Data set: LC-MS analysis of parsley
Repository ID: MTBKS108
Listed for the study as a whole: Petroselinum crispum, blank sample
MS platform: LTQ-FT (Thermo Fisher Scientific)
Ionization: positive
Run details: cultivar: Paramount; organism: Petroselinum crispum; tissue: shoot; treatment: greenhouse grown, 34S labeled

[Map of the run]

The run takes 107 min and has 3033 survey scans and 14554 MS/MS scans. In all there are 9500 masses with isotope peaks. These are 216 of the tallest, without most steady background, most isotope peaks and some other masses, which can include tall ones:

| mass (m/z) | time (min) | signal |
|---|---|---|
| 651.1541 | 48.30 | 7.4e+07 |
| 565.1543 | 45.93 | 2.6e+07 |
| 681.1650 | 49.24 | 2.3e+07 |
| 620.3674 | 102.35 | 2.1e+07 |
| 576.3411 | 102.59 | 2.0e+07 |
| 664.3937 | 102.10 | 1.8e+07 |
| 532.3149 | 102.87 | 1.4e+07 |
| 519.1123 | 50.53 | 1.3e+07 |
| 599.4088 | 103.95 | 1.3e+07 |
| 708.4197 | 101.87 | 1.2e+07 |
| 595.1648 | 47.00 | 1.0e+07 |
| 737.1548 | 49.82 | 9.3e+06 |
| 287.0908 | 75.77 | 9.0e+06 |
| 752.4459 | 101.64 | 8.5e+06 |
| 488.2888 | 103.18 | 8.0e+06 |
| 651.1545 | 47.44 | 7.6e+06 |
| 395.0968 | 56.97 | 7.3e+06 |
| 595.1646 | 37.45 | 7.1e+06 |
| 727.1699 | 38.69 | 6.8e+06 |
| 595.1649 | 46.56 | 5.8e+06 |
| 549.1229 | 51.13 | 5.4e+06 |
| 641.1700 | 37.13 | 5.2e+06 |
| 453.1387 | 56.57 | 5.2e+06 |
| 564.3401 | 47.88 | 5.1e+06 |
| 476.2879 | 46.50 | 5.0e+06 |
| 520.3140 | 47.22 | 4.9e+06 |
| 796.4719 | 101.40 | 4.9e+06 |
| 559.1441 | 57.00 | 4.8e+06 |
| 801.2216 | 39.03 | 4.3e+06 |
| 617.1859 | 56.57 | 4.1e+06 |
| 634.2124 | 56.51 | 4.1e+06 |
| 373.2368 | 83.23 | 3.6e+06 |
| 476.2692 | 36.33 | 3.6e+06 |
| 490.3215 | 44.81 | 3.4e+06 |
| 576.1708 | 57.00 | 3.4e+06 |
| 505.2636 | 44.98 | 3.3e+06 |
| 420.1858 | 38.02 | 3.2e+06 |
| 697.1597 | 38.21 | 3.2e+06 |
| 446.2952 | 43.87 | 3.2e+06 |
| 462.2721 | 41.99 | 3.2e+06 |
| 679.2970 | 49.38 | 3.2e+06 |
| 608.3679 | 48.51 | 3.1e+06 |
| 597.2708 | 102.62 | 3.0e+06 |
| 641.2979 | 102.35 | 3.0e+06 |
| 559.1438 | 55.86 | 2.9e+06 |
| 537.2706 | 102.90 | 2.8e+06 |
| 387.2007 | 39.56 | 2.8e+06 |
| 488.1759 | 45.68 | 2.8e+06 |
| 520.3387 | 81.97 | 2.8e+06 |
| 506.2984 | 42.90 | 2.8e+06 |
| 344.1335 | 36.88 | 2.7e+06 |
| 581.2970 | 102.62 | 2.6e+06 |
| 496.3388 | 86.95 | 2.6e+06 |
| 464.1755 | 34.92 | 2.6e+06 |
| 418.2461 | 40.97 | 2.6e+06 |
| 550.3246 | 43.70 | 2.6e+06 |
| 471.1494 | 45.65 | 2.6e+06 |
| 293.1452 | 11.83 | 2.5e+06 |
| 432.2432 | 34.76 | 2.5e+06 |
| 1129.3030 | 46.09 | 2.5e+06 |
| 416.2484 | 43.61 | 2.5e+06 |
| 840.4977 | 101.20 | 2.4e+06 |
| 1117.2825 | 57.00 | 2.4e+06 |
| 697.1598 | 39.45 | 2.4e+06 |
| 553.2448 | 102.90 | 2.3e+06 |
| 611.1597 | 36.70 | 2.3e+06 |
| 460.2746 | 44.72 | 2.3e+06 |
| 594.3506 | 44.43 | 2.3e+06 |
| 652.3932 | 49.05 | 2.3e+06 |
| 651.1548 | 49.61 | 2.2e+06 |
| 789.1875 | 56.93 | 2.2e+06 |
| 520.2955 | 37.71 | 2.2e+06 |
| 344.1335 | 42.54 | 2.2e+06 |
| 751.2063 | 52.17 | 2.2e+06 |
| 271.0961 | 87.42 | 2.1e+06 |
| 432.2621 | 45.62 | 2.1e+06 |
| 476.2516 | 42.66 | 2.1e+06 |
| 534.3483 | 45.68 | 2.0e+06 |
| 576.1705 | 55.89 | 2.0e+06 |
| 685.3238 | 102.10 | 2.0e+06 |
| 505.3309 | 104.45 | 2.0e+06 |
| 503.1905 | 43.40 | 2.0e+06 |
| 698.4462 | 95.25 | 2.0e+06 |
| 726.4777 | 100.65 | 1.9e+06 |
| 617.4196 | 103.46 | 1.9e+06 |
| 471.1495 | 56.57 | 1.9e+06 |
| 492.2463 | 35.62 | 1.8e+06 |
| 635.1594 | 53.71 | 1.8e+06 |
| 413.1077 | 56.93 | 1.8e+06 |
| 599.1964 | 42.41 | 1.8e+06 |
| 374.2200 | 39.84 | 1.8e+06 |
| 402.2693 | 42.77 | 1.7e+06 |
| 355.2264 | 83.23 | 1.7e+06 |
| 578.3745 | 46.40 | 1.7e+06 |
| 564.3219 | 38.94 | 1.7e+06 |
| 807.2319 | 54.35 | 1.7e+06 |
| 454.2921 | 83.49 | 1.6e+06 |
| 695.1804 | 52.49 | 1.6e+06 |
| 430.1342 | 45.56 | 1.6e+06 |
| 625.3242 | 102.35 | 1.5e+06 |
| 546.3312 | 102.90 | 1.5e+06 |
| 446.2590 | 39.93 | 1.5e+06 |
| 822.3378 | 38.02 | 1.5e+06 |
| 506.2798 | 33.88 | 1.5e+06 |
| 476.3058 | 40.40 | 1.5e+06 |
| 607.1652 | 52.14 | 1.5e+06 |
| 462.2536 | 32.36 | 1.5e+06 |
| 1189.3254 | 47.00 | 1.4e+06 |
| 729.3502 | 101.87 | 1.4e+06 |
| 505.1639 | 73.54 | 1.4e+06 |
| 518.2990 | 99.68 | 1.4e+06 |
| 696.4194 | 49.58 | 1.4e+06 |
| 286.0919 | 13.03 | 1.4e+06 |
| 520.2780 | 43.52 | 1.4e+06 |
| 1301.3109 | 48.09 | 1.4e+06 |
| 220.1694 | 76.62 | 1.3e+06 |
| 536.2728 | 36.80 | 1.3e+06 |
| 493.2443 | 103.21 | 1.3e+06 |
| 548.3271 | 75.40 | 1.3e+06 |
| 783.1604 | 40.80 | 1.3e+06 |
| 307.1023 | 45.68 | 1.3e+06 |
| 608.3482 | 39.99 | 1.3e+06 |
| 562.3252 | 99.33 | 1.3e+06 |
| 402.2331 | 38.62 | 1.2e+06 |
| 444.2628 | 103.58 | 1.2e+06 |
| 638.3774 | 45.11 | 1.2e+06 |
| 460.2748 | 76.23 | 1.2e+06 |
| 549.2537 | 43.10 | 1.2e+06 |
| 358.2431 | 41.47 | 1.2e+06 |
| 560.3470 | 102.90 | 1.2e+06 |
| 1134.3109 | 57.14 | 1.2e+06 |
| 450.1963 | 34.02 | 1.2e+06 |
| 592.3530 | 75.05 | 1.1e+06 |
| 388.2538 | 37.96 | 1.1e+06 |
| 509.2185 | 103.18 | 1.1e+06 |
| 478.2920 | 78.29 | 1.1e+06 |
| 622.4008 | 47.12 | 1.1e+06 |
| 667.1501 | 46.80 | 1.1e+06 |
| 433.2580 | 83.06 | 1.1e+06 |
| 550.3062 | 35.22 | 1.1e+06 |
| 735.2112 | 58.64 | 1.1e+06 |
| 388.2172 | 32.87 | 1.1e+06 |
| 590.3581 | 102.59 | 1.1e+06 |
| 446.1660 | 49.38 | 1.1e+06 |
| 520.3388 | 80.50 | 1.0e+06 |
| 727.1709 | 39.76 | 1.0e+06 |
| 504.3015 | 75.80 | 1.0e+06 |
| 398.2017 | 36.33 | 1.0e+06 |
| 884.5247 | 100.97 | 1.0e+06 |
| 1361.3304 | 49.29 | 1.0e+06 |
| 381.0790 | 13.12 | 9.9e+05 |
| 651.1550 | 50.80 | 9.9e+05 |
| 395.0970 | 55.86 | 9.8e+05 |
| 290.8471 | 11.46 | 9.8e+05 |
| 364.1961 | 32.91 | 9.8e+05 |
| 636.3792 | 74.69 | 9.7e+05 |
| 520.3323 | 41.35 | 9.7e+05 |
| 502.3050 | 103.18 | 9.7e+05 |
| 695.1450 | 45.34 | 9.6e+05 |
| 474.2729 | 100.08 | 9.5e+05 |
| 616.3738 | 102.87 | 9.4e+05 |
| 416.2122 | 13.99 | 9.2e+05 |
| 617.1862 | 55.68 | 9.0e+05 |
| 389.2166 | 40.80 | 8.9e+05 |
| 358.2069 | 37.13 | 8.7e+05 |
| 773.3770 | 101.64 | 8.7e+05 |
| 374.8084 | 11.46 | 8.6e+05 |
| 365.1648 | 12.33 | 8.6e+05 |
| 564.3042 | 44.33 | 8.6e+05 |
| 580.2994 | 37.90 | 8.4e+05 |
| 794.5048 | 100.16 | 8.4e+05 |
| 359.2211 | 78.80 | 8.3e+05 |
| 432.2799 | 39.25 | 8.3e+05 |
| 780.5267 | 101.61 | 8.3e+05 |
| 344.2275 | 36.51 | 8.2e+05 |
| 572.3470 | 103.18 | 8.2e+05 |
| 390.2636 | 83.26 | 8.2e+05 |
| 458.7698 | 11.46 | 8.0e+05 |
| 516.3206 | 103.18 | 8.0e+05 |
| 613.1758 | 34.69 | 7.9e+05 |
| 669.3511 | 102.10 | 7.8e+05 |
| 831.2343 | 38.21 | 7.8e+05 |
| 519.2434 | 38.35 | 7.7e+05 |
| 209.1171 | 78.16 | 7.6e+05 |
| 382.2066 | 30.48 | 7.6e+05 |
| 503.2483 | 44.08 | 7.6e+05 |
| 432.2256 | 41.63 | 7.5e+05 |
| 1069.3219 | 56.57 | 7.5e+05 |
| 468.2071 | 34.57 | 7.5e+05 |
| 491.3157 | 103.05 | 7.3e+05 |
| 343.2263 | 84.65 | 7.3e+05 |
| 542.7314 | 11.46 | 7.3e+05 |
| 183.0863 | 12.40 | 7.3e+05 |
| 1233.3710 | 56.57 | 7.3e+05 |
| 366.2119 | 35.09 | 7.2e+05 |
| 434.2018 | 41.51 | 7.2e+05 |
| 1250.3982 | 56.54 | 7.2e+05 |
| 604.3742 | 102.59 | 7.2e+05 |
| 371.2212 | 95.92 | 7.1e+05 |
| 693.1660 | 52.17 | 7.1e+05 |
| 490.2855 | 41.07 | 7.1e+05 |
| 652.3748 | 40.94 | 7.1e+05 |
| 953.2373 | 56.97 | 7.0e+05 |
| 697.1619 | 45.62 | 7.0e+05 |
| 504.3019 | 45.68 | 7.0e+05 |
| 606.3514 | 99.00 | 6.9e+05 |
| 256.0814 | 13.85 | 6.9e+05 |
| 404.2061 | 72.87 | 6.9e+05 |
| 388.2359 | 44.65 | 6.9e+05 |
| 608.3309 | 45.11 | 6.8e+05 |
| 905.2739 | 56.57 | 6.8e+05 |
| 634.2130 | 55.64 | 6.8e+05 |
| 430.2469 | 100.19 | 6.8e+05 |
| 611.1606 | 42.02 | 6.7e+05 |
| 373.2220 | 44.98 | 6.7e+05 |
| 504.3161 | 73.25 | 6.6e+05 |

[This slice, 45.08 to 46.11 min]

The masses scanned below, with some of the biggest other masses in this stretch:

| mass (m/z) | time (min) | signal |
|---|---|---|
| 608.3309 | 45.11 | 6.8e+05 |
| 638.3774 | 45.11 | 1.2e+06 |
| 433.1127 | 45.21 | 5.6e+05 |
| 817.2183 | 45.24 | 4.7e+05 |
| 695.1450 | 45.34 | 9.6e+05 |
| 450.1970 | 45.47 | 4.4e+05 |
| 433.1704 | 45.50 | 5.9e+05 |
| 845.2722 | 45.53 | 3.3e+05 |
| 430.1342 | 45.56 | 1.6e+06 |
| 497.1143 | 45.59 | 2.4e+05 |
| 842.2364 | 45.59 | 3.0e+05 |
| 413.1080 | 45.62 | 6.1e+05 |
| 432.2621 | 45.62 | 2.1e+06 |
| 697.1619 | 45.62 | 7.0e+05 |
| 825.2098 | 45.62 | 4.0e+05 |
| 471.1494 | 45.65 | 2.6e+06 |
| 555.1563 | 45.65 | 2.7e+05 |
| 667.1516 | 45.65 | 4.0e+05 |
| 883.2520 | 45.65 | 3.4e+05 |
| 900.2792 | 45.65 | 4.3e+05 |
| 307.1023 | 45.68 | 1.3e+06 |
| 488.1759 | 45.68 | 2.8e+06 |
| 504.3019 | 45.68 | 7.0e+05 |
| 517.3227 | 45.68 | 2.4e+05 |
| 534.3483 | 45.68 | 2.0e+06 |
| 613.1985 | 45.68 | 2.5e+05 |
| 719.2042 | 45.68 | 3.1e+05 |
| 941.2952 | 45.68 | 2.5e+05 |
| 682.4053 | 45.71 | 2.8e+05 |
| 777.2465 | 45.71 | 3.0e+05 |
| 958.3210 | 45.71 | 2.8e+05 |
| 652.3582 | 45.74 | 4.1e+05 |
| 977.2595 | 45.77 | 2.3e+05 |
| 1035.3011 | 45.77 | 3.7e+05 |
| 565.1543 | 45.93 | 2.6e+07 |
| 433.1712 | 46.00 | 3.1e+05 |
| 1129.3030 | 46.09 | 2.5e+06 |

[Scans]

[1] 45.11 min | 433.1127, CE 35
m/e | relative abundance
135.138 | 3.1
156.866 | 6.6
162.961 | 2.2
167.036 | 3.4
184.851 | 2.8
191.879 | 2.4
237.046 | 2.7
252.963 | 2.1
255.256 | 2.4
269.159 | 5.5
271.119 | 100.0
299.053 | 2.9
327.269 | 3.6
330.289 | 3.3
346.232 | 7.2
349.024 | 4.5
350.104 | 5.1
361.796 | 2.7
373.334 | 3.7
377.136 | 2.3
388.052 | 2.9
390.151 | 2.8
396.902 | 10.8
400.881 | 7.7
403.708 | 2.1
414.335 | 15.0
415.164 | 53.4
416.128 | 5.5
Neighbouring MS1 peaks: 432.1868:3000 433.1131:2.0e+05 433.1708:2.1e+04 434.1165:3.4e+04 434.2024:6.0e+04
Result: Ion formula probably C21H21O10+. This scan alone may not settle the call.

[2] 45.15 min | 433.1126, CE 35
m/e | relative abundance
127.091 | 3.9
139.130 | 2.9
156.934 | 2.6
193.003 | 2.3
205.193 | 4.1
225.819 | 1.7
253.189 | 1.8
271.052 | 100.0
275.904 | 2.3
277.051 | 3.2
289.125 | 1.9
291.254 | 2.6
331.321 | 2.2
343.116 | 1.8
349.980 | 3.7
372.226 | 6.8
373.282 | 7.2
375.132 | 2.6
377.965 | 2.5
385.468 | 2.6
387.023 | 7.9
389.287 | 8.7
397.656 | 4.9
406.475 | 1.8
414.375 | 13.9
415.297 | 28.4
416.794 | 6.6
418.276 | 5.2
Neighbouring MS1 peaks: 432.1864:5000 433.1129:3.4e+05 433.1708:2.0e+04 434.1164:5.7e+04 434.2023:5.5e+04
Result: Ion formula probably C21H21O10+. This scan alone may not settle the call. Some main peaks are unassigned, so the spectrum may be mixed.

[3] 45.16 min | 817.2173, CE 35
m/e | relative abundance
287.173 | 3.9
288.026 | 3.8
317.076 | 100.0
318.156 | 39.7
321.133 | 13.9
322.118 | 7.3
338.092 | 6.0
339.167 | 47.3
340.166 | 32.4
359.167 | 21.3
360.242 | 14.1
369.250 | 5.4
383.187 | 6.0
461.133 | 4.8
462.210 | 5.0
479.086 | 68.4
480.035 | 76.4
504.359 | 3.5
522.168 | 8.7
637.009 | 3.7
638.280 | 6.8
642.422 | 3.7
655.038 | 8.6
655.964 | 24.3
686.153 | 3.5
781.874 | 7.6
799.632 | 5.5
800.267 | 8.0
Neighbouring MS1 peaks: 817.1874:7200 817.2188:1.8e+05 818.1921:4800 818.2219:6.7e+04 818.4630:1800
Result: Ion formula probably C38H41O20+. This scan alone may not settle the call.

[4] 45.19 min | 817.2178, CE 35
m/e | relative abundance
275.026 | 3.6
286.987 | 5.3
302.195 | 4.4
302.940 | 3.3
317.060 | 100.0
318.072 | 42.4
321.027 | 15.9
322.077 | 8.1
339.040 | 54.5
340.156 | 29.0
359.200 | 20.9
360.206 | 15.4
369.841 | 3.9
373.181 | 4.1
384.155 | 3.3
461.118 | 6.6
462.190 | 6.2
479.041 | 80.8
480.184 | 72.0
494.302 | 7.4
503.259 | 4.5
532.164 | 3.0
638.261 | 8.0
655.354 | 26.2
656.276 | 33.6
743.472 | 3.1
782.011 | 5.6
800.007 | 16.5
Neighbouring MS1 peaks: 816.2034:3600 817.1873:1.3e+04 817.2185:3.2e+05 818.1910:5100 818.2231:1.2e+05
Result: Ion formula probably C38H41O20+.

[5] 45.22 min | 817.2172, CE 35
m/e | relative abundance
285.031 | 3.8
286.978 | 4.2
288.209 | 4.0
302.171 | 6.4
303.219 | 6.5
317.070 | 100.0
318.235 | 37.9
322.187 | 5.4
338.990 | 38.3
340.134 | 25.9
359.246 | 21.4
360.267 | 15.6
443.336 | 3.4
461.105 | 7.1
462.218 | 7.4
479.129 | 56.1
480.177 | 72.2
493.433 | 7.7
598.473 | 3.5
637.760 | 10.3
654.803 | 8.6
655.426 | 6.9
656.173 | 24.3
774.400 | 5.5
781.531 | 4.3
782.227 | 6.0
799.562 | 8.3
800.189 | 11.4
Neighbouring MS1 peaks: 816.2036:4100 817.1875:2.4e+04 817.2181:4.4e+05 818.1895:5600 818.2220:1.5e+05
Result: Ion formula probably C38H41O20+. This scan alone may not settle the call.

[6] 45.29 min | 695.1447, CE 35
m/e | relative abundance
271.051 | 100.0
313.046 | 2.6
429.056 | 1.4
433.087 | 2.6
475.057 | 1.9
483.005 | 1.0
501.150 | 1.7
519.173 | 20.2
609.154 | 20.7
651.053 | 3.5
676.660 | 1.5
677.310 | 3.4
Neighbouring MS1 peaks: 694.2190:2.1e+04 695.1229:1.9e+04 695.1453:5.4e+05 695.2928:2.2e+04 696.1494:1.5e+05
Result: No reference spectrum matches. Formula candidates: C24H32N4O18P+, score 0.13.

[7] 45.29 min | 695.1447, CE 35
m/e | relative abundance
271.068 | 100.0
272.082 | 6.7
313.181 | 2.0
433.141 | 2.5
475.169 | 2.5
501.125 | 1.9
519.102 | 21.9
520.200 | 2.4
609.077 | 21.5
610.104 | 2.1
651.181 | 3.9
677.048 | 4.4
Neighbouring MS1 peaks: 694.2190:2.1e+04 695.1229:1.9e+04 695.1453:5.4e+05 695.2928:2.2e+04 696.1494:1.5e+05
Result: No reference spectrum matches. Formula candidates: C24H32N4O18P+, score 0.09.

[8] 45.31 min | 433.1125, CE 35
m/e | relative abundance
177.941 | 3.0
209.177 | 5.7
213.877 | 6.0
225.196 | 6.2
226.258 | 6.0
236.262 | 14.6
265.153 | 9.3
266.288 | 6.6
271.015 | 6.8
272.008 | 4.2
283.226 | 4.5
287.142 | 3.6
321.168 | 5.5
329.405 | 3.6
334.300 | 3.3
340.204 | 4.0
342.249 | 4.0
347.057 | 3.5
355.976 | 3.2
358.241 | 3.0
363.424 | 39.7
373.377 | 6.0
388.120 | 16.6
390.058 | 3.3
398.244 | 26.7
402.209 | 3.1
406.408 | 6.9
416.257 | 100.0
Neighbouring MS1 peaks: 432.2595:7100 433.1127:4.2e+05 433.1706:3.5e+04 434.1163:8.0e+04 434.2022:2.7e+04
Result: Ion formula probably C21H21O10+. Some main peaks are unassigned, so the spectrum may be mixed.

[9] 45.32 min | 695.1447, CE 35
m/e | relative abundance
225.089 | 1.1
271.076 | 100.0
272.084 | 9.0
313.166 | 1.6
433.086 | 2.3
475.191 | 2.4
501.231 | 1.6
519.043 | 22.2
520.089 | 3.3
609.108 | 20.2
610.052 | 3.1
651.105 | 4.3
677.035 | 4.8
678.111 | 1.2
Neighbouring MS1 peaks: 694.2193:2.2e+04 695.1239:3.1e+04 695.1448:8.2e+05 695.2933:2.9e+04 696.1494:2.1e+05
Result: [M+H]+ of C30H30O19; a weak lead is Apigenin 7-glucuronide-4'-(6''-malonylglucoside), O=C(O)CC(=O)OCC1OC(Oc2ccc(-c3cc(=O)c4c(O)cc(OC5OC(C(=O)O)C(O)C(O)C5O)cc4o3)cc2)C(O)C(O)C1O or something close to it. This scan alone may not settle the call.
Assigned peaks: 271.076 C19H11O2+ | 609.108 C26H25O17+ loss of C4H6O2

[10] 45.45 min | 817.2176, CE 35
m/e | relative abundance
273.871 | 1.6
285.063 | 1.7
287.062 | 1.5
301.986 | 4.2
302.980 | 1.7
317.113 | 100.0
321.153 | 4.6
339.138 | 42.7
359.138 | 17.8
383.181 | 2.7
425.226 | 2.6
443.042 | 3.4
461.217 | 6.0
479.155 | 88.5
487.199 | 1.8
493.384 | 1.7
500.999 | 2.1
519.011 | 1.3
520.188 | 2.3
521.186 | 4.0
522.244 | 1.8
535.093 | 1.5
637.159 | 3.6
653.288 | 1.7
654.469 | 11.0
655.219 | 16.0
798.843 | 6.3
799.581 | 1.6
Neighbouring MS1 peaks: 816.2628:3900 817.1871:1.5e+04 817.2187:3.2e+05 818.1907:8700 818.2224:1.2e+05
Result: Ion formula probably C38H41O20+.
Assigned peaks: 321.153 C14H25O8+ | 339.138 C24H19O2+ | 461.217 C25H33O8+ | 479.155 C23H27O11+

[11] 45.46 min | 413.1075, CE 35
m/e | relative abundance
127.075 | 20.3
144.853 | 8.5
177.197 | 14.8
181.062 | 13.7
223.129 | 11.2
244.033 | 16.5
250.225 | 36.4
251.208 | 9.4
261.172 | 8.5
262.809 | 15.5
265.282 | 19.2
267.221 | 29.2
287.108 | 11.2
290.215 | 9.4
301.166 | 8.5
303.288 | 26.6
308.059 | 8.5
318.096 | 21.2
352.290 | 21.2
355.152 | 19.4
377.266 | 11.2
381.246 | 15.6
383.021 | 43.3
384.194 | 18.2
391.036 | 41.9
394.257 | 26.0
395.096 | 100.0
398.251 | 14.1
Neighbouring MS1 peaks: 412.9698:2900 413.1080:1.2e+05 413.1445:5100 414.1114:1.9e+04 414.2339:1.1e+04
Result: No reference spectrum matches. No formula scored well. Neutral losses: H2O to 395.096.

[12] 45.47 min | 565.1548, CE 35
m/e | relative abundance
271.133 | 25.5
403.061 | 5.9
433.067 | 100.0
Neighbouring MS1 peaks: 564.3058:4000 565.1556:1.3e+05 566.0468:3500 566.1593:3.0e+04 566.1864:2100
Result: Ion formula C26H29O14+; adduct and structure open. This scan alone may not settle the call. Some main peaks are unassigned, so the spectrum may be mixed.

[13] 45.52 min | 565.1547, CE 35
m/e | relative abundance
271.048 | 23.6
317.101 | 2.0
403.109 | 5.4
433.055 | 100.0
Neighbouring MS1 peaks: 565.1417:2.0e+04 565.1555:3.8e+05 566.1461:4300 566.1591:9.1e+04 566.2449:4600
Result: Ion formula C26H29O14+; adduct and structure open. This scan alone may not settle the call.
Assigned peaks: 433.055 C23H13O9+

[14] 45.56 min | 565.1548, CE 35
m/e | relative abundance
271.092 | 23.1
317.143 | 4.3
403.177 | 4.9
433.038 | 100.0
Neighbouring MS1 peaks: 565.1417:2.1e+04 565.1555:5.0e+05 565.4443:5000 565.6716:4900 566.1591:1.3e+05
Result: Ion formula C26H29O14+; adduct and structure open. This scan alone may not settle the call.

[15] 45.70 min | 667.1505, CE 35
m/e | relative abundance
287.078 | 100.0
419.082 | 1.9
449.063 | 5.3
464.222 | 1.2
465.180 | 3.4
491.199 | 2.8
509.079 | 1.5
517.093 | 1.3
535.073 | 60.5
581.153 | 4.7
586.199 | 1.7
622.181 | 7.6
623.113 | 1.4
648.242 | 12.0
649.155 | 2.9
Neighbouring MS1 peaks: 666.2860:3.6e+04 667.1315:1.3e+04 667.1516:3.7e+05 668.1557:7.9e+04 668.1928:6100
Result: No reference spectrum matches. Formula candidates: C21H37N2O18P2+, score 0.56. Top candidate: [M+H]+ of C21H36N2O18P2. If C21H37N2O18P2+: fragment formulas: 581.153 C18H35N2O15P2+, 535.073 C15H25N2O15P2+, 449.063 C13H23O13P2+, 287.078 C11H16N2O5P+.

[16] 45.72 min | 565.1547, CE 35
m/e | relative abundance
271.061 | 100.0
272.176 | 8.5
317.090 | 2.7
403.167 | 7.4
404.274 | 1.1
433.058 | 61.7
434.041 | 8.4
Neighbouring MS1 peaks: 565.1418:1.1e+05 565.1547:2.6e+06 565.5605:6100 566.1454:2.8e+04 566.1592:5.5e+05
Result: Ion formula probably C26H29O14+.
Assigned peaks: 271.061 C15H11O5+

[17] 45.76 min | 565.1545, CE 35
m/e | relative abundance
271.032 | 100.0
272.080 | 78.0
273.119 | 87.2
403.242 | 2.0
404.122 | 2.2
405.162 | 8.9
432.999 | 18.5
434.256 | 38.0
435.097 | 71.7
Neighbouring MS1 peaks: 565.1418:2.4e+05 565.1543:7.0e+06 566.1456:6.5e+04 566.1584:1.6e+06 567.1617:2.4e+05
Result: Ion formula probably C26H29O14+. This scan alone may not settle the call. Some main peaks are unassigned, so the spectrum may be mixed.

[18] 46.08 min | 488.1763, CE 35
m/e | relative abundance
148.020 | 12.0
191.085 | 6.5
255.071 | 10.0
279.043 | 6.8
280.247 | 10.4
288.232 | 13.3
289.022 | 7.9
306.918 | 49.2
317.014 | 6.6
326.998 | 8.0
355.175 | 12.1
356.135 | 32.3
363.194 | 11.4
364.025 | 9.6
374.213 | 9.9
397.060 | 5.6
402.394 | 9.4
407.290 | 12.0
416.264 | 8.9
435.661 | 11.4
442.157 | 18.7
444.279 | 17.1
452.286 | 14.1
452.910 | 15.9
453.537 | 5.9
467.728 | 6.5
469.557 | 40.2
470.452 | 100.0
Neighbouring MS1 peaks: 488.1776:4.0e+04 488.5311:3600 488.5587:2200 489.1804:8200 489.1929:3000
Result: Ion formula probably C21H30NO12+. Some main peaks are unassigned, so the spectrum may be mixed.

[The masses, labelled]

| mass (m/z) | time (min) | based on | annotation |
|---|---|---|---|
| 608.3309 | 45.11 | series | likely an ethoxylated polymer, one of a series 44.026 Da apart in neutral mass |
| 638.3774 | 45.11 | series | likely an ethoxylated polymer, one of a series 44.026 Da apart in neutral mass |
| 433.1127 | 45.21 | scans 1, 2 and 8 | tentatively C21H21O10+ |
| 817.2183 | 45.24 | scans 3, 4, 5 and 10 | tentatively C38H41O20+ |
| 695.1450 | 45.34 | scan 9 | tentatively Apigenin 7-glucuronide-4'-(6''-malonylglucoside) or an isomer, C30H30O19 [M+H]+ |
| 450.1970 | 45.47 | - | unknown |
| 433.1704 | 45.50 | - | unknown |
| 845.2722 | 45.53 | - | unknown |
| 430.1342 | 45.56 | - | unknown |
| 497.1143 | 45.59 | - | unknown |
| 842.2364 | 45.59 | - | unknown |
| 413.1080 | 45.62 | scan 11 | unknown |
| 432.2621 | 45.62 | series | likely an ethoxylated polymer, one of a series 44.026 Da apart in neutral mass |
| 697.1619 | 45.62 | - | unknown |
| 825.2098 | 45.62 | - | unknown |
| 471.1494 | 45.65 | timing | probably [M+H]+ of the molecule that gives 488.1759 (tentatively C21H26O12) |
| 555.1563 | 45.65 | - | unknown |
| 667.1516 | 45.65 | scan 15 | unknown |
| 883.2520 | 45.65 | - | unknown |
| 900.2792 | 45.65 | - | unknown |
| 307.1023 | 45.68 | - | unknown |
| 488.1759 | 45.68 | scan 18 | tentatively C21H30NO12+ (the spectrum may be mixed), which with 471.1494 and 958.3210 fits [M+NH4]+ of C21H26O12 |
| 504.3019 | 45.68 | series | likely an ethoxylated polymer, one of a series 44.026 Da apart in neutral mass |
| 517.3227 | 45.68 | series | likely an ethoxylated polymer, one of a series 44.026 Da apart in neutral mass |
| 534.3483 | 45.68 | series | likely an ethoxylated polymer, one of a series 44.026 Da apart in neutral mass |
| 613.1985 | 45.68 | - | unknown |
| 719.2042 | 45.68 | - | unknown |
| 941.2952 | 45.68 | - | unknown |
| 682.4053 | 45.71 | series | likely an ethoxylated polymer, one of a series 44.026 Da apart in neutral mass |
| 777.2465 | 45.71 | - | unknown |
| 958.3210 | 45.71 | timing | probably [2M+NH4]+ of the molecule that gives 488.1759 (tentatively C21H26O12) |
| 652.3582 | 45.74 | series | likely an ethoxylated polymer, one of a series 44.026 Da apart in neutral mass |
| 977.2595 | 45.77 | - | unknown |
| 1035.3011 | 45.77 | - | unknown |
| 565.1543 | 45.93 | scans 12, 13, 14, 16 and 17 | probably C26H29O14+ (the spectrum may be mixed) |
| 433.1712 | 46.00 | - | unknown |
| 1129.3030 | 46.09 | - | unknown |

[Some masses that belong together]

- At 45.68 min, 3 masses probably come from one molecule, C21H26O12: 488.1759 [M+NH4]+, 471.1494 [M+H]+ and 958.3210 [2M+NH4]+.